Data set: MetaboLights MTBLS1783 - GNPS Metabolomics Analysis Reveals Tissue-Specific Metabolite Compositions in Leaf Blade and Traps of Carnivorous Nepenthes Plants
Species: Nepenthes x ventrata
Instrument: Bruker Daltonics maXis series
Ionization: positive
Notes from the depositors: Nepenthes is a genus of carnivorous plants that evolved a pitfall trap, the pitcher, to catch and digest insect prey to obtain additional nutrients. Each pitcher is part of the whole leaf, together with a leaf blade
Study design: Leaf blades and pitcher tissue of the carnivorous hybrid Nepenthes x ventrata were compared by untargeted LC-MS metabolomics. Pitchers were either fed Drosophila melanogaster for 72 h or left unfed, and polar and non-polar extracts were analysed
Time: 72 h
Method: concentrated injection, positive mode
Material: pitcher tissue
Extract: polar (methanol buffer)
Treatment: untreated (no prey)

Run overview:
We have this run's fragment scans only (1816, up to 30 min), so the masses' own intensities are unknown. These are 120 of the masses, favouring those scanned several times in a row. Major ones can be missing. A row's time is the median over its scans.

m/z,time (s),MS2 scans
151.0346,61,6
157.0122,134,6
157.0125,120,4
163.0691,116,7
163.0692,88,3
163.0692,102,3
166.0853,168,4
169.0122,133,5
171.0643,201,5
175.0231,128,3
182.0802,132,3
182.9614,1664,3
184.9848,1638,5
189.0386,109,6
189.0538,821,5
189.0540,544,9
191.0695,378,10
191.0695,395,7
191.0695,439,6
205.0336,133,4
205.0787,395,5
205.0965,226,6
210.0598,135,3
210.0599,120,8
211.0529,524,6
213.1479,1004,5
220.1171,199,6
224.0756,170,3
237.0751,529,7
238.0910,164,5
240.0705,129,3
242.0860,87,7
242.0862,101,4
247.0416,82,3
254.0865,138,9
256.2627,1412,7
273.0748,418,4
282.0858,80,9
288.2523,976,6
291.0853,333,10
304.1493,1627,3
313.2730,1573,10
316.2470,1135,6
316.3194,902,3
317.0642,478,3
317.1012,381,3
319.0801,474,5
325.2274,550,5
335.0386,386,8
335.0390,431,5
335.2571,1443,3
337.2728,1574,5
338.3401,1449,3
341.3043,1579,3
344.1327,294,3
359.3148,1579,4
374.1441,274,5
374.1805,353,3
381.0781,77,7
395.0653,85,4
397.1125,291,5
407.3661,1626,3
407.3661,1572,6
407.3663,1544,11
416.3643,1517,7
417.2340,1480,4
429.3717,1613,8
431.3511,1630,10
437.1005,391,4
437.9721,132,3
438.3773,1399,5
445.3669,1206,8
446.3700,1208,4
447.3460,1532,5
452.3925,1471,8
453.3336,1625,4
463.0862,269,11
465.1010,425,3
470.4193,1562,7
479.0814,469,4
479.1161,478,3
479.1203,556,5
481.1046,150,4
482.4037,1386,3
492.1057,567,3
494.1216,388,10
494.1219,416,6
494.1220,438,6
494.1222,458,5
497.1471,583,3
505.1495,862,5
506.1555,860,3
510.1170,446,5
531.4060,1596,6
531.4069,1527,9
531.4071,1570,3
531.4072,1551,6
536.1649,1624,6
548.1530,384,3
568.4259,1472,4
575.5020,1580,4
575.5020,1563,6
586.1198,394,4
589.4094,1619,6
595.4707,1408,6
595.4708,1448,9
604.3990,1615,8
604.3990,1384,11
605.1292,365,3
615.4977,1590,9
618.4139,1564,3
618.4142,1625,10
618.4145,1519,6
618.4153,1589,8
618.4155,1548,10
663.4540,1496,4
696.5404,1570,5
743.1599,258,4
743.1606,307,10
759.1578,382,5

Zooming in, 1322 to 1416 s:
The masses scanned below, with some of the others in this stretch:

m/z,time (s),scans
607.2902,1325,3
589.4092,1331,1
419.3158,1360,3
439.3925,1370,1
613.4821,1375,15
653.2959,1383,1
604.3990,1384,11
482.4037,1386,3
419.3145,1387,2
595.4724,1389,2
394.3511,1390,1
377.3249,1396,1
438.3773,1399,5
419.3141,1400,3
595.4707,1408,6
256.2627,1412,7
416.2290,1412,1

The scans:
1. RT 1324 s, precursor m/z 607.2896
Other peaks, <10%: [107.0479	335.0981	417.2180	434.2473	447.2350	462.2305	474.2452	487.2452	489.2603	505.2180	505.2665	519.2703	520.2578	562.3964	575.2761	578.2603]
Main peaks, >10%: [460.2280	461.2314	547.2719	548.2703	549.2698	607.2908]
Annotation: Ion formula probably C36H39N4O5+. Estimated probability 0.82.
Peaks:
- 417.2180 = C26H29N2O3+
- 434.2473 = C31H32NO+
- 460.2280 = C32H30NO2+
- 462.2305 = C31H30N2O2+•
- 487.2452 = C31H35O5+
- 520.2578 = C33H34N3O3+
- 547.2719 = C34H35N4O3+
- 607.2908 = C36H39N4O5+ precursor

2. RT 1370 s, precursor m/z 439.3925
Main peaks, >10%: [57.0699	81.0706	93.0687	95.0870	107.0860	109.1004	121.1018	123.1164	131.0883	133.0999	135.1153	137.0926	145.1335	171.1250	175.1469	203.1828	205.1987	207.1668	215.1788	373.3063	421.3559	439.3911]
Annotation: Composition C31H51O+; not identified further. Estimated probability 0.97.
Peaks:
- 57.0699 = C4H9+
- 81.0706 = C6H9+
- 107.0860 = C8H11+
- 109.1004 = C8H13+
- 121.1018 = C9H13+
- 123.1164 = C9H15+
- 175.1469 = C13H19+
- 215.1788 = C16H23+
- 439.3911 = C31H51O+ precursor
Chance of each structure for C31H50O [M+H]+:
- 0.10 C=CC(C)=CCCC(C)C1CCC2(C)C3CCC4C(C)(C)C(O)CCC45CC35CCC12C
- 0.05 C=C(C)C(C)C=CC(C)C1CCC2(C)C3CCC4C(C)(C)C(O)CCC45CC35CCC12C
- 0.04 C=C(C)C(C)CC=C(C)C1CCC2(C)C3CCC4C(C)(C)C(O)CCC45CC35CCC12C
- 0.81 something else

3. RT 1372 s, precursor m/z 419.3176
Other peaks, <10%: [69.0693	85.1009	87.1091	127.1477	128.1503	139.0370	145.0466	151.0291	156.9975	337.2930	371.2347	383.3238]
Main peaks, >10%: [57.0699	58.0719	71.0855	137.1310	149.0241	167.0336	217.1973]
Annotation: By mass alone: 127.1477 C9H19+, 85.1009 C6H13+, 71.0855 C5H11+, 69.0693 C5H9+, 57.0699 C4H9+. Formula: undetermined. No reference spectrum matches.

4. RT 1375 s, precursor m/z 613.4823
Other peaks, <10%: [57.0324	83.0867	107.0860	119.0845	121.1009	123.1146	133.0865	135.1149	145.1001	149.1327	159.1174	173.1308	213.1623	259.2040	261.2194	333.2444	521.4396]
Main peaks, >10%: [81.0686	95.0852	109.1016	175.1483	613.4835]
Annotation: Ion formula probably C39H65O5+.

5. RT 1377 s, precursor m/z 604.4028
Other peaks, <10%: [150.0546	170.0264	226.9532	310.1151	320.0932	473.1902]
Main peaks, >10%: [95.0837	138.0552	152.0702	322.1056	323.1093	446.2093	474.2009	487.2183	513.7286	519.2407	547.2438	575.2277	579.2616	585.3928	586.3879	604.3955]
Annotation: By mass alone: 138.0552 C7H8NO2+. Formula: undetermined. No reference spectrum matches.

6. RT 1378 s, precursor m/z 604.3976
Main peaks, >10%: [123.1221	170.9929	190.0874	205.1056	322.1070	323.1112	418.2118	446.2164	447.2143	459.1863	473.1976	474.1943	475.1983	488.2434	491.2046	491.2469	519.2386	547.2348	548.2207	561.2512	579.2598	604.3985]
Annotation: Formula: undetermined. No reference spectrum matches.

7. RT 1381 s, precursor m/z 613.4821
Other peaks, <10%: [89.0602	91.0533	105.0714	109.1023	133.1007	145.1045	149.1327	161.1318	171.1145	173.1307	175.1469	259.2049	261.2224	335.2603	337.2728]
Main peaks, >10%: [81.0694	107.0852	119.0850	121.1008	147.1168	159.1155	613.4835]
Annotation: Ion C39H65O5+, likely [M+H]+ of C39H64O5; structure open. Estimated probability 0.92. Likely class: Glycerolipids.
Peaks:
- 81.0694 = C6H9+
- 91.0533 = C7H7+
- 107.0852 = C8H11+
- 119.0850 = C9H11+
- 121.1008 = C9H13+
- 133.1007 = C10H13+
- 147.1168 = C11H15+
- 149.1327 = C11H17+
- 161.1318 = C12H17+
- 259.2049 = C18H27O+
- 337.2728 = C21H37O3+
- 613.4835 = C39H65O5+ precursor

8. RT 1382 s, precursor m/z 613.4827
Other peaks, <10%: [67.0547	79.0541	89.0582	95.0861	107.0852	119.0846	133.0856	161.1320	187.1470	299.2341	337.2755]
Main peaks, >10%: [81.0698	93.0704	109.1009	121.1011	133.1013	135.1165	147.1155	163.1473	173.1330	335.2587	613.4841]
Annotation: Ion C39H65O5+, likely [M+H]+ of C39H64O5; structure open. Estimated probability 0.90. Likely class: Glycerolipids.
Peaks:
- 67.0547 = C5H7+
- 79.0541 = C6H7+
- 81.0698 = C6H9+
- 93.0704 = C7H9+
- 95.0861 = C7H11+
- 107.0852 = C8H11+
- 109.1009 = C8H13+
- 119.0846 = C9H11+
- 121.1011 = C9H13+
- 133.1013 = C10H13+
- 135.1165 = C10H15+
- 161.1320 = C12H17+
- 163.1473 = C12H19+
- 173.1330 = C13H17+
- 187.1470 = C14H19+
- 335.2587 = C21H35O3+
- 613.4841 = C39H65O5+ precursor

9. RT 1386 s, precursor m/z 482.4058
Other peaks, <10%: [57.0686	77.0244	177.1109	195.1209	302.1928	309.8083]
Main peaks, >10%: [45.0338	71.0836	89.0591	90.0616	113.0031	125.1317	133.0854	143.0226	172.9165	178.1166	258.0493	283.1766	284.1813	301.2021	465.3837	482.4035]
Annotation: Ion C25H56NO7+, likely [M+NH4]+ of C25H52O7; structure open. Estimated probability 0.84. Likely class: Organooxygen compounds. This scan alone may not settle the call.
Peaks:
- 45.0338 = C2H5O+
- 125.1317 = C9H17+
- 482.4035 = C25H56NO7+ precursor
Chance of each structure for C25H52O7 [M+NH4]+:
- 0.22 CCCCCCCCCCCCCOCCOCCOCCOCCOCCOCCO
- 0.05 CCCCCCCCCCCC(C)OCCOCCOCCOCCOCCOCCO (in silico)
- 0.73 something else

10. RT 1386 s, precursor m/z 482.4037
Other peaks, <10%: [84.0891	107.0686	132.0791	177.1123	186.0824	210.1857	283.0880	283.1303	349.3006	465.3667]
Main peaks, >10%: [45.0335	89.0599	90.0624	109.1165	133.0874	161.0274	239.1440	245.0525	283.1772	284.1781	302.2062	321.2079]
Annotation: Composition C25H56NO7+; not identified further. This scan alone may not settle the call.

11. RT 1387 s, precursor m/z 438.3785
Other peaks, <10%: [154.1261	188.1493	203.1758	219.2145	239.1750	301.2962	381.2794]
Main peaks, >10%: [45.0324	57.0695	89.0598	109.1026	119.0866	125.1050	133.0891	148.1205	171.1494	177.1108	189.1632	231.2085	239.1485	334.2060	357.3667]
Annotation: Ion formula probably C23H52NO6+. This scan alone may not settle the call. Estimated probability 0.73.
Peaks:
- 57.0695 = C4H9+
- 189.1632 = C14H21+
- 239.1485 = C10H23O6+
Chance of each structure for C23H48O6 [M+NH4]+:
- 0.24 2-[2-[2-[2-(2-tridecoxyethoxy)ethoxy]ethoxy]ethoxy]ethanol, CCCCCCCCCCCCCOCCOCCOCCOCCOCCO
- 0.76 something else

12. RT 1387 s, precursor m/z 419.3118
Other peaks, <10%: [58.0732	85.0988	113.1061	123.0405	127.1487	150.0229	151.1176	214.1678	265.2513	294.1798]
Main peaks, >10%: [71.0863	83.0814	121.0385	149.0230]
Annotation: Composition C24H44NaO4+; not identified further.

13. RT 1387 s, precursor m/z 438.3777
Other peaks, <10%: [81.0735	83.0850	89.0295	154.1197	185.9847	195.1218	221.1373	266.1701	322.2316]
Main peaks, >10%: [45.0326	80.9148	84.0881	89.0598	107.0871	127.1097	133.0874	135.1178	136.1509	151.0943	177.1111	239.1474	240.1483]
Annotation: Ion formula probably C23H52NO6+. Estimated probability 0.59. Likely class: Organooxygen compounds.
Peaks:
- 45.0326 = C2H5O+
- 83.0850 = C6H11+
- 195.1218 = C8H19O5+
- 239.1474 = C10H23O6+

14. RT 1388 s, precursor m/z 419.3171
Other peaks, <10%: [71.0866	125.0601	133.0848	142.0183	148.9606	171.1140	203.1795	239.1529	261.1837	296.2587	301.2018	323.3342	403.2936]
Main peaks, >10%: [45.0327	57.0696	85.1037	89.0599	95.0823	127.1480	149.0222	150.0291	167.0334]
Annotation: By mass alone: 150.0291 C6H4N3O2+, 127.1480 C9H19+, 125.0601 C7H9O2+, 89.0599 C4H9O2+, 57.0696 C4H9+, 45.0327 C2H5O+. Candidate ion formulas, none certain: C23H47O4S+, score 0.18. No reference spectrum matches.

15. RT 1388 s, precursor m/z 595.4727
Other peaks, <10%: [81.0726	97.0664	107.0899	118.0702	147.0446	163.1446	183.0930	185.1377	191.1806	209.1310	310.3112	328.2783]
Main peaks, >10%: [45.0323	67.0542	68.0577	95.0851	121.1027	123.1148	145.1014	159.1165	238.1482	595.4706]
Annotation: Ion formula probably C39H63O4+. This scan alone may not settle the call.

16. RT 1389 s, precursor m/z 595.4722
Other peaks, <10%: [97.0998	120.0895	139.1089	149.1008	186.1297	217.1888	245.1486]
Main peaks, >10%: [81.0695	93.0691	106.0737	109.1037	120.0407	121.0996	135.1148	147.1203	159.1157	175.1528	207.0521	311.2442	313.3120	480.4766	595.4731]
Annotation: Composition C39H63O4+; not identified further. This scan alone may not settle the call.

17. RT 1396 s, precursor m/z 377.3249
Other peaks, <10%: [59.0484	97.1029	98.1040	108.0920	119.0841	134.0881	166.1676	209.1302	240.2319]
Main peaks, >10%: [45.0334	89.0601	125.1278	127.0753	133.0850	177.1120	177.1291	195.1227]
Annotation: Ion C21H45O5+, likely [M+H]+ of C21H44O5; structure open. Estimated probability 0.87. Likely class: Organooxygen compounds.
Peaks:
- 45.0334 = C2H5O+
- 59.0484 = C3H7O+
- 127.0753 = C7H11O2+
- 195.1227 = C8H19O5+
Chance of each structure for C21H44O5 [M+H]+:
- 0.44 2-[2-[2-(2-tridecoxyethoxy)ethoxy]ethoxy]ethanol, CCCCCCCCCCCCCOCCOCCOCCOCCO
- 0.04 2-[2-[2-[2-(11-methyldodecoxy)ethoxy]ethoxy]ethoxy]ethanol, CC(C)CCCCCCCCCCOCCOCCOCCOCCO
- 0.52 something else

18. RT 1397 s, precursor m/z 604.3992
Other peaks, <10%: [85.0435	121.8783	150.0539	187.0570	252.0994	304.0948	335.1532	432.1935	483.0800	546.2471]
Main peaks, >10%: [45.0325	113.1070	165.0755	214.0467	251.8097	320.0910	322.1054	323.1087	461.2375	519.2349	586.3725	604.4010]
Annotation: By mass alone: 113.1070 C6H13N2+, 45.0325 C2H5O+. Formula: undetermined. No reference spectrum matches.

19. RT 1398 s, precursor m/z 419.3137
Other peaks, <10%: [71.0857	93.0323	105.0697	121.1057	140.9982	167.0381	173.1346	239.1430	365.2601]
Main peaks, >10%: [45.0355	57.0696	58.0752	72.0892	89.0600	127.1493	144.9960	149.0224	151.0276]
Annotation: Ion C26H43O4+, likely [M+H]+ of C26H42O4; structure open. Estimated probability 0.86. Likely class: Benzene and substituted derivatives.
Peaks:
- 57.0696 = C4H9+
- 71.0857 = C5H11+
- 105.0697 = C8H9+
- 149.0224 = C8H5O3+
Chance of each structure for C26H42O4 [M+H]+:
- 0.13 Diisononyl phthalate, CC(C)CCCCCCOC(=O)c1ccccc1C(=O)OCCCCCCC(C)C
- 0.07 Maxacalcitol, C=C1C(=CC=C2CCCC3(C)C2CCC3C(C)OCCC(C)(C)O)CC(O)CC1O
- 0.05 Octyl decyl phthalate, CCCCCCCCCCOC(=O)c1ccccc1C(=O)OCCCCCCCC
- 0.75 something else

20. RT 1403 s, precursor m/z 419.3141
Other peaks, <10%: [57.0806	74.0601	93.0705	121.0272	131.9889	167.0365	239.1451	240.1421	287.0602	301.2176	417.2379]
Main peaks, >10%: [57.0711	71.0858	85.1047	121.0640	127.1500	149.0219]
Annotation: Composition C26H43O4+; not identified further.

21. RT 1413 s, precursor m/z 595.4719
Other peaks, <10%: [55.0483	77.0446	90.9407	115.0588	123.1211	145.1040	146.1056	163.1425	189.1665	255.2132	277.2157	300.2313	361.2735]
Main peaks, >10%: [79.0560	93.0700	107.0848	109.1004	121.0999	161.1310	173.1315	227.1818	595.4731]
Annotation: Ion formula probably C39H63O4+. This scan alone may not settle the call.

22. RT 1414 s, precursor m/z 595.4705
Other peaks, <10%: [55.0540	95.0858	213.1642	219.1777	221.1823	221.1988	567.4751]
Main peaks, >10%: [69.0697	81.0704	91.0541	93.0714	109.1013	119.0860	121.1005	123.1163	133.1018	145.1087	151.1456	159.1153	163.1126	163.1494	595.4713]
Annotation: Ion formula probably C39H63O4+.

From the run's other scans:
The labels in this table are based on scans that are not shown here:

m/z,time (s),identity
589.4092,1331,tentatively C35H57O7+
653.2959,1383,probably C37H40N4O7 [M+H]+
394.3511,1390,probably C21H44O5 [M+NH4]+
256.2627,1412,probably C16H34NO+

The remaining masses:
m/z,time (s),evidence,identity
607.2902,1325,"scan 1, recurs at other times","tentatively C36H39N4O5+ (perhaps background, or a peak's tail)"
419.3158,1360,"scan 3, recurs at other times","unassigned (perhaps background, or a peak's tail)"
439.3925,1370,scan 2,C31H51O+
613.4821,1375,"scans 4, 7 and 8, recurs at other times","probably C39H64O5 [M+H]+ (perhaps background, or a peak's tail)"
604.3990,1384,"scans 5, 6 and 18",unassigned
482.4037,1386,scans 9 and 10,probably C25H52O7 [M+NH4]+
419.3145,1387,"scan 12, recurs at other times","probably C24H44NaO4+ (perhaps background, or a peak's tail)"
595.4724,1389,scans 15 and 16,tentatively C39H63O4+
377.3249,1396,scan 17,probably C21H44O5 [M+H]+
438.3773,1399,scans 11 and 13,tentatively C23H52NO6+
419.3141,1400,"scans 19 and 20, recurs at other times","probably C26H42O4 [M+H]+ (perhaps background, or a peak's tail)"
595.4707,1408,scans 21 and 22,tentatively C39H63O4+
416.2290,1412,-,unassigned